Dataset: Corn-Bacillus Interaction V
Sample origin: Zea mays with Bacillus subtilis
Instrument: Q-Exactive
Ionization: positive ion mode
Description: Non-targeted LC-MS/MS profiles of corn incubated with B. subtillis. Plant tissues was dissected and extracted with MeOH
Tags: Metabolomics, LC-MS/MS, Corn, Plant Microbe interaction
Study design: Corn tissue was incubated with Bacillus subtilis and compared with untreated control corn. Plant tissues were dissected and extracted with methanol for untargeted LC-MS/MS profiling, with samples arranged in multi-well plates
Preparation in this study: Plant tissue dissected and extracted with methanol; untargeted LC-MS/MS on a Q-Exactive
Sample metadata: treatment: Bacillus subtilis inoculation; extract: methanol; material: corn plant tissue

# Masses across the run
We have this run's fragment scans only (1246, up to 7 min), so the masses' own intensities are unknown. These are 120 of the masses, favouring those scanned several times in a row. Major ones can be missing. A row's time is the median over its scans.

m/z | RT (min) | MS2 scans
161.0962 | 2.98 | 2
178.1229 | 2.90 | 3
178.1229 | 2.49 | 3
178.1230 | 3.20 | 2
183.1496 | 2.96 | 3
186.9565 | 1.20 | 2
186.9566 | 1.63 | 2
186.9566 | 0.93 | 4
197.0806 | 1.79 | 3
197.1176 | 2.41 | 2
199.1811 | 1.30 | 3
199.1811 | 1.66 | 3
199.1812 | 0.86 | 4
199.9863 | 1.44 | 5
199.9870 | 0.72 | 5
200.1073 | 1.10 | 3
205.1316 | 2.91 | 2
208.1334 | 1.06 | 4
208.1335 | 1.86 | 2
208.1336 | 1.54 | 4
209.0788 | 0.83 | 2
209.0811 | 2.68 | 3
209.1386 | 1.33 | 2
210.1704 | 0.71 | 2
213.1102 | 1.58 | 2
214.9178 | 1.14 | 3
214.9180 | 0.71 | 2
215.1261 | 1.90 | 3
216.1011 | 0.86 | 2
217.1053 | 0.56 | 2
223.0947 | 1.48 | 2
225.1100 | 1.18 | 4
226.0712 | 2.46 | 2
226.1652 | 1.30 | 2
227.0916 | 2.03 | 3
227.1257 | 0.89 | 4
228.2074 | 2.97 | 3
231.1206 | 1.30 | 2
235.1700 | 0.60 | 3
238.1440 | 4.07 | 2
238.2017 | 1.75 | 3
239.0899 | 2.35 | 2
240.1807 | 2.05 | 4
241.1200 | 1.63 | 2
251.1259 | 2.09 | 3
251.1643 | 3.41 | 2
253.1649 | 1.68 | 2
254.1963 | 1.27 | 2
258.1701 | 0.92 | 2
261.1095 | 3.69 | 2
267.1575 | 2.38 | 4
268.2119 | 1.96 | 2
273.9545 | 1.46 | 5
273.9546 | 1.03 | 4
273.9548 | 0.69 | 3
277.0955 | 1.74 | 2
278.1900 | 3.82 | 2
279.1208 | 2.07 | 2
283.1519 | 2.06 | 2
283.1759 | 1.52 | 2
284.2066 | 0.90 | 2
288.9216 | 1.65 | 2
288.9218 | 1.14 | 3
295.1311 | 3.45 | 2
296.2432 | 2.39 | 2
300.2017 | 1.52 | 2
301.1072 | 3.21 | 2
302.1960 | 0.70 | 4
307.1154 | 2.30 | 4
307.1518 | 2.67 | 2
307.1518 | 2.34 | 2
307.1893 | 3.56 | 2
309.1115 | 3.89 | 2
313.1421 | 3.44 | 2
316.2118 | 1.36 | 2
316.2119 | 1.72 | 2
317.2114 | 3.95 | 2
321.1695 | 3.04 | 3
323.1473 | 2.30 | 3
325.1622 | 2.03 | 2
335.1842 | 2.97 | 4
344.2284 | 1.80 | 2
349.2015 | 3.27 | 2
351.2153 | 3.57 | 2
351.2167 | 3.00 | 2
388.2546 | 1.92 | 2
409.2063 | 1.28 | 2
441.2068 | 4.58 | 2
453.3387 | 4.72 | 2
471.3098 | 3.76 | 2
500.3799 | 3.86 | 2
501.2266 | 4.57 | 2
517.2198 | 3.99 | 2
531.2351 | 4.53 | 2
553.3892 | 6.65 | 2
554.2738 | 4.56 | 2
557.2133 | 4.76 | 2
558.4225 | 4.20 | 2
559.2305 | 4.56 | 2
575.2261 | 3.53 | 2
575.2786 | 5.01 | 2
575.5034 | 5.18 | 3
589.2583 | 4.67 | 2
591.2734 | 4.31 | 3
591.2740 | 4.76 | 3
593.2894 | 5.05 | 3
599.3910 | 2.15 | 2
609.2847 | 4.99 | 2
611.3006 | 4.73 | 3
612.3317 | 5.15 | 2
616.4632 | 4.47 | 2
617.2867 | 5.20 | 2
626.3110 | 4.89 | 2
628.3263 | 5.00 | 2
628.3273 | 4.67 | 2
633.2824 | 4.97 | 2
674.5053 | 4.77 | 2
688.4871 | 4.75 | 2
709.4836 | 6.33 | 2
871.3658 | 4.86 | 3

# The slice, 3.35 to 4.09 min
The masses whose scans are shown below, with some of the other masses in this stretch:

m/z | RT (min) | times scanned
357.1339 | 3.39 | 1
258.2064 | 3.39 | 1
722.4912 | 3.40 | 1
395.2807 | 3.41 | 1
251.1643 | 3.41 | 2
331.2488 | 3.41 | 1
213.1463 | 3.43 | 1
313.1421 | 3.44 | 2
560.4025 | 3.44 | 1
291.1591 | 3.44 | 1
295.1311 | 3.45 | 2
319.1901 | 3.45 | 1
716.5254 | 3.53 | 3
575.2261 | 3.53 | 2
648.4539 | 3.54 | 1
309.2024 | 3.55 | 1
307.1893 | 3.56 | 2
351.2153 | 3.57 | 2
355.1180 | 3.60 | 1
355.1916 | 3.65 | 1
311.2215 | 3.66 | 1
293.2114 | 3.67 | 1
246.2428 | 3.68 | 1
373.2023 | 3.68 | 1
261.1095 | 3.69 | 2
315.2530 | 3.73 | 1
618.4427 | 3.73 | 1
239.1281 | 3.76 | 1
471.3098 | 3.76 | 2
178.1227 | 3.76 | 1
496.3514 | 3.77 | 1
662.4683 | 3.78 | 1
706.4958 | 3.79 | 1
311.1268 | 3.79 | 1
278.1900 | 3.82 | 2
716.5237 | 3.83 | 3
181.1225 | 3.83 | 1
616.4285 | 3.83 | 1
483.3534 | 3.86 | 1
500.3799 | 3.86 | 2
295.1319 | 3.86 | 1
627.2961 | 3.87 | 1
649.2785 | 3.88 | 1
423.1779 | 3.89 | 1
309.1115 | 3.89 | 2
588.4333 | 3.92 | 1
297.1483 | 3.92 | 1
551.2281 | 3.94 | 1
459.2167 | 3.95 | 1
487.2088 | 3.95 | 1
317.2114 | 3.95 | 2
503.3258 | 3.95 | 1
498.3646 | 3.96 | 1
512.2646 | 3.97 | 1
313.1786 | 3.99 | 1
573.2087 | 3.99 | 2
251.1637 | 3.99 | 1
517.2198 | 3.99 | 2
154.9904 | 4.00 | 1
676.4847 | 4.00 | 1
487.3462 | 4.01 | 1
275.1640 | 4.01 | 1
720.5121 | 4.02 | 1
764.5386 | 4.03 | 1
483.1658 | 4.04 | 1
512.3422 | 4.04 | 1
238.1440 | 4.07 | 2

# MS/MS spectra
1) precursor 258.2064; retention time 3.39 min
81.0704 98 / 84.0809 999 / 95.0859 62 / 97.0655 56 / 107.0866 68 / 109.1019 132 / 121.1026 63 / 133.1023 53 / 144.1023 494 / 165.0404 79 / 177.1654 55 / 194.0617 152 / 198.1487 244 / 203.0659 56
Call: Ion C14H28NO3+, likely [M+H]+ of C14H27NO3; structure open.
Peak assignments: 198.1487 C11H20NO2+ loss of C3H8O; 144.1023 C7H14NO2+ loss of C7H14O; 109.1019 C8H13+ loss of C6H15NO3; 97.0655 C6H9O+ loss of C8H19NO2; 95.0859 C7H11+ loss of C7H17NO3; 84.0809 C5H10N+ loss of C9H18O3; 81.0704 C6H9+ loss of C8H19NO3

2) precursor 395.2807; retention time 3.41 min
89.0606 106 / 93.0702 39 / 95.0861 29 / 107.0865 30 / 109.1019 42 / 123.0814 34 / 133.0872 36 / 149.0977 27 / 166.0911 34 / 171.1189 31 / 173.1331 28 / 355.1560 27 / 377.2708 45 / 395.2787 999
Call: Precursor loses H2O to 377.2708. Fragments with one fitting formula: 173.1331 C13H17+, 93.0702 C7H9+. No confident formula. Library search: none.

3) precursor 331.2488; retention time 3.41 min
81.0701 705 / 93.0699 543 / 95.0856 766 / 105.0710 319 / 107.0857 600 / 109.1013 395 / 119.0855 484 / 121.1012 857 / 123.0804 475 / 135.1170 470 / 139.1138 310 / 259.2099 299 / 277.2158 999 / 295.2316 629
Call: Ion C18H35O5+, likely [M+H]+ of C18H34O5; structure open.
Peak assignments: 277.2158 C18H29O2+ loss of 3 H2O; 135.1170 C10H15+; 123.0804 C8H11O+; 121.1012 C9H13+; 119.0855 C9H11+; 109.1013 C8H13+; 107.0857 C8H11+; 95.0856 C7H11+; 93.0699 C7H9+; 81.0701 C6H9+

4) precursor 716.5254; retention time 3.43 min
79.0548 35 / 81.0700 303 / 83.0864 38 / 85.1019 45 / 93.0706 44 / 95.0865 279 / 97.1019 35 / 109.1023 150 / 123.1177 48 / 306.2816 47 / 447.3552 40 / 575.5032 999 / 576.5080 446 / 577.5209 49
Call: PE 34:2, C39H74NO8P, [M+H]+; phosphatidylethanolamine by its class-specific fragments.
Peak assignments: 577.5209 C37H69O4+ loss of C2H6NO4P; 575.5032 C37H67O4+ loss of C2H8NO4P; 123.1177 C9H15+; 95.0865 C7H11+; 93.0706 C7H9+; 85.1019 C6H13+; 81.0700 C6H9+

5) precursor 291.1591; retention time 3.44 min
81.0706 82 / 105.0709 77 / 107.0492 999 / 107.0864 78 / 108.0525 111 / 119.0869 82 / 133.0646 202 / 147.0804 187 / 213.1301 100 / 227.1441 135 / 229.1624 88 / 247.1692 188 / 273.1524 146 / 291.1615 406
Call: Ion formula C17H23O4+; adduct and structure open.
Peak assignments: 291.1615 C17H23O4+ precursor; 247.1692 C16H23O2+ loss of CO2; 147.0804 C10H11O+ loss of C7H12O3; 133.0646 C9H9O+ loss of C8H14O3; 107.0864 C8H11+ loss of C9H12O4; 107.0492 C7H7O+ loss of C10H16O3; 81.0706 C6H9+

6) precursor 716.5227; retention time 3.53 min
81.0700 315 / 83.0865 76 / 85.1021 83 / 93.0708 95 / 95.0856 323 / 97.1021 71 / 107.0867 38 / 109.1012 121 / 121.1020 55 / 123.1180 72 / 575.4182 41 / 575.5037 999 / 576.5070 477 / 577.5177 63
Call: phosphatidylethanolamine; PE 34:2; C39H74NO8P; [M+H]+.
Peak assignments: 577.5177 C37H69O4+ loss of C2H6NO4P; 575.5037 C37H67O4+ loss of C2H8NO4P; 121.1020 C9H13+; 109.1012 C8H13+; 97.1021 C7H13+; 95.0856 C7H11+; 93.0708 C7H9+; 85.1021 C6H13+; 83.0865 C6H11+; 81.0700 C6H9+

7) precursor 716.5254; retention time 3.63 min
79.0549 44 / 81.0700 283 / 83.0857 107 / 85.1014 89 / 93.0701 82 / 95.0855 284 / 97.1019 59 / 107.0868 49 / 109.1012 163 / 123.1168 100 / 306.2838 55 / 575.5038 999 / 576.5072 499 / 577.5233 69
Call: Lipid: PE 34:2 (C39H74NO8P, [M+H]+).
Peak assignments: 575.5038 C37H67O4+ loss of C2H8NO4P; 123.1168 C9H15+; 109.1012 C8H13+; 97.1019 C7H13+; 95.0855 C7H11+; 93.0701 C7H9+; 85.1014 C6H13+; 83.0857 C6H11+; 81.0700 C6H9+; 79.0549 C6H7+

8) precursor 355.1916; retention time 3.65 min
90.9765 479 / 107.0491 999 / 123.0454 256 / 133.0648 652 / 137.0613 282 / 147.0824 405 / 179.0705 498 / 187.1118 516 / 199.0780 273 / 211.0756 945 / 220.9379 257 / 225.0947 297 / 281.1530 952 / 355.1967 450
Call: Tentative formulas, best first: C22H27O4+ 0.60. Under C22H27O4+: fragments: 281.1530 C19H21O2+, 211.0756 C14H11O2+, 187.1118 C13H15O+, 179.0705 C10H11O3+, 133.0648 C9H9O+, 107.0491 C7H7O+. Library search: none.

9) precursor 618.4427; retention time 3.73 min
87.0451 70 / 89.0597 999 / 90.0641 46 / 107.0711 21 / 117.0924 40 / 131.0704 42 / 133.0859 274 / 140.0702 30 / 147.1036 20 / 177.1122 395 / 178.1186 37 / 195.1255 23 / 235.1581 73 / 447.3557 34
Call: Ion C29H64NO12+, likely [M+NH4]+ of C29H60O12; structure open. Likely class: Organooxygen compounds.
Peak assignments: 177.1122 C8H17O4+; 133.0859 C6H13O3+; 131.0704 C6H11O3+; 89.0597 C4H9O2+
Candidates for C29H60O12 [M+NH4]+, with the chance of each: CC(CO)OCC(C)OCC(C)OCC(C)OCC(C)OCC(C)OCC(C)OCCOCCOCCOCCO (in silico): 0.19; not listed: 0.81

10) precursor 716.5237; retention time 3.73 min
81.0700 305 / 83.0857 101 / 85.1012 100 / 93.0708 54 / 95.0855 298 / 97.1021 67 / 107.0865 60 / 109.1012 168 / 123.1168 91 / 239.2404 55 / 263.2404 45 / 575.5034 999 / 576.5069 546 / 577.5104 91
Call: Fragments are those of a phosphatidylethanolamine. Mass fits PE 34:2, C39H74NO8P, as [M+H]+.
Peak assignments: 575.5034 C37H67O4+ loss of C2H8NO4P; 123.1168 C9H15+; 109.1012 C8H13+; 107.0865 C8H11+; 97.1021 C7H13+; 95.0855 C7H11+; 93.0708 C7H9+; 85.1012 C6H13+; 83.0857 C6H11+; 81.0700 C6H9+

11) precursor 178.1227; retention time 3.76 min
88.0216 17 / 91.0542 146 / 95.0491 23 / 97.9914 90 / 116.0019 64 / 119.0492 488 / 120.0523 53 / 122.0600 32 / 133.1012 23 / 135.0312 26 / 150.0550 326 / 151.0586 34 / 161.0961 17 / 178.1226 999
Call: Ion formula C11H16NO+; adduct and structure open.
Peak assignments: 178.1226 C11H16NO+ precursor; 133.1012 C10H13+ loss of CH3NO; 122.0600 C7H8NO+ loss of C4H8; 119.0492 C8H7O+ loss of C3H9N; 95.0491 C6H7O+ loss of C5H9N; 91.0542 C7H7+ loss of C4H9NO

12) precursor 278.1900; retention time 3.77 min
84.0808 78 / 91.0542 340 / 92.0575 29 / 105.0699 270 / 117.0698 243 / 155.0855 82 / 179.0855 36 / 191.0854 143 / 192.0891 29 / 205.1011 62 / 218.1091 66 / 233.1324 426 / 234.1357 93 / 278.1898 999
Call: Neutral formula C20H23N ([M+H]+); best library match Amitriptyline, SMILES CN(C)CCC=C1c2ccccc2CCc2ccccc21. Compound class: Benzenoids > Dibenzocycloheptenes.
Peak assignments: 278.1898 C20H24N+ precursor; 233.1324 C18H17+ loss of C2H7N; 218.1091 C17H14+•; 205.1011 C16H13+ (piece *C=C1c2ccccc2CCc2ccccc21); 191.0854 C15H11+ loss of C5H13N; 179.0855 C14H11+ loss of C6H13N; 155.0855 C12H11+ loss of C8H13N; 117.0698 C9H9+ loss of C11H15N; 105.0699 C8H9+ loss of C12H15N; 91.0542 C7H7+ benzyl/tropylium; 84.0808 C5H10N+ loss of C15H14

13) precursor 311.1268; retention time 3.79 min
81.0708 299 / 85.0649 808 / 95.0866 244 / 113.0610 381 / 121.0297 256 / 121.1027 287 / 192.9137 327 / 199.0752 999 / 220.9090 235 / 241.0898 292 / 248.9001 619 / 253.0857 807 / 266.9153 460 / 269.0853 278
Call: Fragments with one fitting formula: 85.0649 C5H9O+. No confident formula. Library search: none.

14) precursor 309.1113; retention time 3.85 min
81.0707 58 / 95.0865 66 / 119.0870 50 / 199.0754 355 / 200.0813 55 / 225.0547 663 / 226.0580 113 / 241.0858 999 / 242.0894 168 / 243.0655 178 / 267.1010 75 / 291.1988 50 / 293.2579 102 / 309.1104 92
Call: Ion formula probably C19H17O4+. Possibly formed in the source.
Peak assignments: 309.1104 C19H17O4+ precursor; 267.1010 C17H15O3+ loss of C2H2O; 243.0655 C14H11O4+ loss of C5H6; 241.0858 C15H13O3+ loss of C4H4O; 225.0547 C14H9O3+ loss of C5H8O; 199.0754 C13H11O2+ loss of C6H6O2; 95.0865 C7H11+; 81.0707 C6H9+

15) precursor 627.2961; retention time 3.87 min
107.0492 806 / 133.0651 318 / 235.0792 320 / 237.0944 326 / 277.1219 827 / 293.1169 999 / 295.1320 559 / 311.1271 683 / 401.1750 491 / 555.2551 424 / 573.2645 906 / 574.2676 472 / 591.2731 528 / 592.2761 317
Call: Precursor loses 2 H2O to 591.2731, 3 H2O to 573.2645. Fragments with one fitting formula: 107.0492 C7H7O+. No confident formula. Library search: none.

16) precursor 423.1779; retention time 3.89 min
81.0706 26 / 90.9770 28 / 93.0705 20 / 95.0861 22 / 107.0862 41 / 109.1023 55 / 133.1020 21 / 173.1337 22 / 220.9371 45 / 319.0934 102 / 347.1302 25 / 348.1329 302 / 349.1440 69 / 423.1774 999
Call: Ion formula probably C23H28NaO6+.
Peak assignments: 423.1774 C23H28NaO6+ precursor; 349.1440 C22H21O4+; 348.1329 C20H21NaO4+•; 319.0934 C18H16NaO4+ loss of C5H12O2; 133.1020 C10H13+; 107.0862 C8H11+; 95.0861 C7H11+; 93.0705 C7H9+; 81.0706 C6H9+

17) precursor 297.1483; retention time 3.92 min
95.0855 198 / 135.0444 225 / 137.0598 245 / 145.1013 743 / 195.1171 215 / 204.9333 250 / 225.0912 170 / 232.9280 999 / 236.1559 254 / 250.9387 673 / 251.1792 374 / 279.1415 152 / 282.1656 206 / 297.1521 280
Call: Ion formula probably C19H21O3+. Possibly formed in the source.

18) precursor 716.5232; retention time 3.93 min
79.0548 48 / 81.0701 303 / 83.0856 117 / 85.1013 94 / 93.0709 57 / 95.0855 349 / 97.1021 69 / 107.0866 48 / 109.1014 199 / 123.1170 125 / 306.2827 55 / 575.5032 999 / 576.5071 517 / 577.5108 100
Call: Fragments are those of a phosphatidylethanolamine. Mass fits PE 34:2, C39H74NO8P, as [M+H]+.
Peak assignments: 575.5032 C37H67O4+ loss of C2H8NO4P; 123.1170 C9H15+; 109.1014 C8H13+; 97.1021 C7H13+; 95.0855 C7H11+; 85.1013 C6H13+; 83.0856 C6H11+; 81.0701 C6H9+; 79.0548 C6H7+

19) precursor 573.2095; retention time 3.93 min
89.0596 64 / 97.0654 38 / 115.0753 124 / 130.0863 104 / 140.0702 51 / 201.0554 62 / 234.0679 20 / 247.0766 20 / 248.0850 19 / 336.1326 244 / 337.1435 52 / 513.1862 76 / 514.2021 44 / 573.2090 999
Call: Fragments with one fitting formula: 140.0702 C7H10NO2+, 130.0863 C6H12NO2+, 115.0753 C6H11O2+, 89.0596 C4H9O2+. Often a marker: 89.0596 (polyethylene glycol unit); isomers are possible. No confident formula. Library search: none.

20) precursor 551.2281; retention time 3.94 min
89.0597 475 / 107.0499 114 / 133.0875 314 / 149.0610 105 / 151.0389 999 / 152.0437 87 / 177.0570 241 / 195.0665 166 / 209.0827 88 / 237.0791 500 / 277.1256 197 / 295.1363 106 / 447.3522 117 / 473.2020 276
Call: Fragments with one fitting formula: 89.0597 C4H9O2+. Often a marker: 89.0597 (polyethylene glycol unit); isomers are possible. No confident formula. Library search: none.

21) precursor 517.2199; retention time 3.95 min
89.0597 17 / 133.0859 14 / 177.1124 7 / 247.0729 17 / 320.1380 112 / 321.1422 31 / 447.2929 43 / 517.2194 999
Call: Fragments with one fitting formula: 133.0859 C6H13O3+, 89.0597 C4H9O2+. Often a marker: 89.0597 (polyethylene glycol unit); isomers are possible. No confident formula. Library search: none.

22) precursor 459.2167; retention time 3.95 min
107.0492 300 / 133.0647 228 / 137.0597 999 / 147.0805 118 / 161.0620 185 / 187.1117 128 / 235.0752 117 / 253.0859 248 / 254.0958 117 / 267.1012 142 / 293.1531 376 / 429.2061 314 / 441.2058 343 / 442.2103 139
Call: Ion formula probably C29H31O5+.
Peak assignments: 441.2058 C29H29O4+ loss of H2O; 429.2061 C28H29O4+ loss of CH2O; 293.1531 C20H21O2+ loss of C9H10O3; 267.1012 C17H15O3+ loss of C12H16O2; 253.0859 C16H13O3+; 235.0752 C16H11O2+; 187.1117 C13H15O+; 147.0805 C10H11O+; 137.0597 C8H9O2+; 133.0647 C9H9O+; 107.0492 C7H7O+

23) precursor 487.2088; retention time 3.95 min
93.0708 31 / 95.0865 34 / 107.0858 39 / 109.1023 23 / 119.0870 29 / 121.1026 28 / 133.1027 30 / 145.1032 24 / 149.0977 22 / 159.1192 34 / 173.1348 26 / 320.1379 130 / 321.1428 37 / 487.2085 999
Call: Fragments with one fitting formula: 107.0858 C8H11+. No confident formula. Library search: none.

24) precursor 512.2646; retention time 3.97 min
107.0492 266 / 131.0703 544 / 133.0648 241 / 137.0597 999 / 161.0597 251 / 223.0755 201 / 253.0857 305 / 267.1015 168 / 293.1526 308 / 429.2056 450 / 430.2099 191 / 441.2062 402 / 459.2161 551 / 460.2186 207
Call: Fragments with one fitting formula: 131.0703 C6H11O3+, 107.0492 C7H7O+. No confident formula. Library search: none.

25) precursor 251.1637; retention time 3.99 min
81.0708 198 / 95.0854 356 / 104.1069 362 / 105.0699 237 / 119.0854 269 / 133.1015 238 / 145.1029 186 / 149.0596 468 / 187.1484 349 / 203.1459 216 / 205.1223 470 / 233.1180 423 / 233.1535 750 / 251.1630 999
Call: Ion formula C15H23O3+; adduct and structure open. This ion alone may not settle the call.
Peak assignments: 251.1630 C15H23O3+ precursor; 233.1535 C15H21O2+ loss of H2O; 205.1223 C13H17O2+ loss of C2H6O; 187.1484 C14H19+ loss of CH2O2 + H2O; 149.0596 C9H9O2+ loss of C6H14O; 133.1015 C10H13+ loss of C5H10O3; 119.0854 C9H11+ loss of C6H12O3; 105.0699 C8H9+ loss of C7H14O3; 95.0854 C7H11+ loss of C8H12O3; 81.0708 C6H9+ loss of C9H14O3

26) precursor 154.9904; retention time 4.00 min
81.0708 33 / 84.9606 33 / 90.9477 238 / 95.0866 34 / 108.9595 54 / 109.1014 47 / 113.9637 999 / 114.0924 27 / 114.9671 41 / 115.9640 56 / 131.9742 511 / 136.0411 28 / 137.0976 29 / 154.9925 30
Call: Reads as iron adduct ion (FeC4H7N2O+).

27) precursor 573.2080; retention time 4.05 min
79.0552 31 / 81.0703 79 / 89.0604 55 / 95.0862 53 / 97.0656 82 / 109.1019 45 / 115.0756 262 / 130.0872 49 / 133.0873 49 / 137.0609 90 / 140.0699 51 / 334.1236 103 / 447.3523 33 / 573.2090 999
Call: Fragments with one fitting formula: 115.0756 C6H11O2+, 81.0703 C6H9+. No confident formula. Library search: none.

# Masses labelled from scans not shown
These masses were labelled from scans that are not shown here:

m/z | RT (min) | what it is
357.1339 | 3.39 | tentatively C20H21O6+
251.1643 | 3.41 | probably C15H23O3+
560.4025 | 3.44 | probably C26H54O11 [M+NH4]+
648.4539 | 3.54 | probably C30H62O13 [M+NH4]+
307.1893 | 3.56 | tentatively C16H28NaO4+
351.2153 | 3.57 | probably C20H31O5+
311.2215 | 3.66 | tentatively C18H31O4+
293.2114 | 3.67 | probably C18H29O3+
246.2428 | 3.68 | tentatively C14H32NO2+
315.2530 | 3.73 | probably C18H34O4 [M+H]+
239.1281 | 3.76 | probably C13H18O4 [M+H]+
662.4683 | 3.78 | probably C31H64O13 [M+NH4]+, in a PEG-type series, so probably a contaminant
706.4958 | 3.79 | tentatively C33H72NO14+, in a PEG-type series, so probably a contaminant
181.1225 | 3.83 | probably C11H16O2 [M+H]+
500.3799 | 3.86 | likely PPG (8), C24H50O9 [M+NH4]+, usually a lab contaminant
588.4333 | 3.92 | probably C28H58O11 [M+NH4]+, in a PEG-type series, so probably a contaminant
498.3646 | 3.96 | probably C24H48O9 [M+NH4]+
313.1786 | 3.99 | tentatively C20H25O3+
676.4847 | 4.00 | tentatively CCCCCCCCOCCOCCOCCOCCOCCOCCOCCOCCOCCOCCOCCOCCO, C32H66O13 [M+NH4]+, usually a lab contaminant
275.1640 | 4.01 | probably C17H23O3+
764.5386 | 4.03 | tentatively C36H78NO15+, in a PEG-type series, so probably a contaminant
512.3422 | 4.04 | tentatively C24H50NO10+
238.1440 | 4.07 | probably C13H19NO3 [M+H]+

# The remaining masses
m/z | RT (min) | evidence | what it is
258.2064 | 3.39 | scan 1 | probably C14H27NO3 [M+H]+
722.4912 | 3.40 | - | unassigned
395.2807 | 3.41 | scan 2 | unassigned
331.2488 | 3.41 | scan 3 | probably C18H34O5 [M+H]+
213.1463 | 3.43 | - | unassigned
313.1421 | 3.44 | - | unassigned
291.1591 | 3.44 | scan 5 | C17H23O4+
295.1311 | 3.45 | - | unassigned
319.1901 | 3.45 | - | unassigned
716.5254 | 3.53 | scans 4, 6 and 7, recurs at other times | PE 34:2, C39H74NO8P [M+H]+ (perhaps background, or a peak's tail)
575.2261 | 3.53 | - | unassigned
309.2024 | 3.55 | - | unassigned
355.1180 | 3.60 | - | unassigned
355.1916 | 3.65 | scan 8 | unassigned
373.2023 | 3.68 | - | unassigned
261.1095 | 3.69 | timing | probably [M+Na]+ of the molecule that gives 239.1281 (C13H18O4)
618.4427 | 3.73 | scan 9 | probably C29H60O12 [M+NH4]+, in a PEG-type series, so probably a contaminant
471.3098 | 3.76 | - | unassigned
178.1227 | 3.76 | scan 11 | C11H16NO+
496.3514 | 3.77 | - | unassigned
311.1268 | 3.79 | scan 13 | unassigned
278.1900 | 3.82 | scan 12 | putatively Amitriptyline, C20H23N [M+H]+
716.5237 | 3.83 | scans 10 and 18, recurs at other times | PE 34:2, C39H74NO8P [M+H]+ (perhaps background, or a peak's tail)
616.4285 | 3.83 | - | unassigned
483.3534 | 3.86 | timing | probably [M+H]+ of the molecule that gives 500.3799 (likely PPG (8)), usually a lab contaminant
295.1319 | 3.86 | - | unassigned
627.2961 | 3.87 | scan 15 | unassigned
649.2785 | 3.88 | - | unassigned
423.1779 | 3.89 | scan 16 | tentatively C23H28NaO6+
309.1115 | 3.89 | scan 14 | tentatively C19H17O4+
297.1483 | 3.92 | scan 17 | tentatively C19H21O3+
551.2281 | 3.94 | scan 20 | unassigned
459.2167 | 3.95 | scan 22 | tentatively C29H31O5+
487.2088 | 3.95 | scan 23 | unassigned
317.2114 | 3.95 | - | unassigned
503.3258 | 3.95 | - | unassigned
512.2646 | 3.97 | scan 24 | unassigned
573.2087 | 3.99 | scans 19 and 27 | unassigned
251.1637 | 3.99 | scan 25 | probably C15H23O3+
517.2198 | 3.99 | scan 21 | unassigned
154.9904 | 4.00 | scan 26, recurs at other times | probably an iron adduct ion (perhaps background, or a peak's tail)
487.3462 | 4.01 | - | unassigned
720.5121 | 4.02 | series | probably an ethoxylated polymer, in a series 44.026 Da apart in neutral mass
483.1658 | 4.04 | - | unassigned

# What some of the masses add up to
- At 3.76 min, 2 masses probably come from one molecule, C13H18O4: 239.1281 [M+H]+ and 261.1095 [M+Na]+.
- At 3.86 min, 2 masses probably come from one molecule, likely PPG (8) (C24H50O9), usually a lab contaminant: 500.3799 [M+NH4]+ and 483.3534 [M+H]+.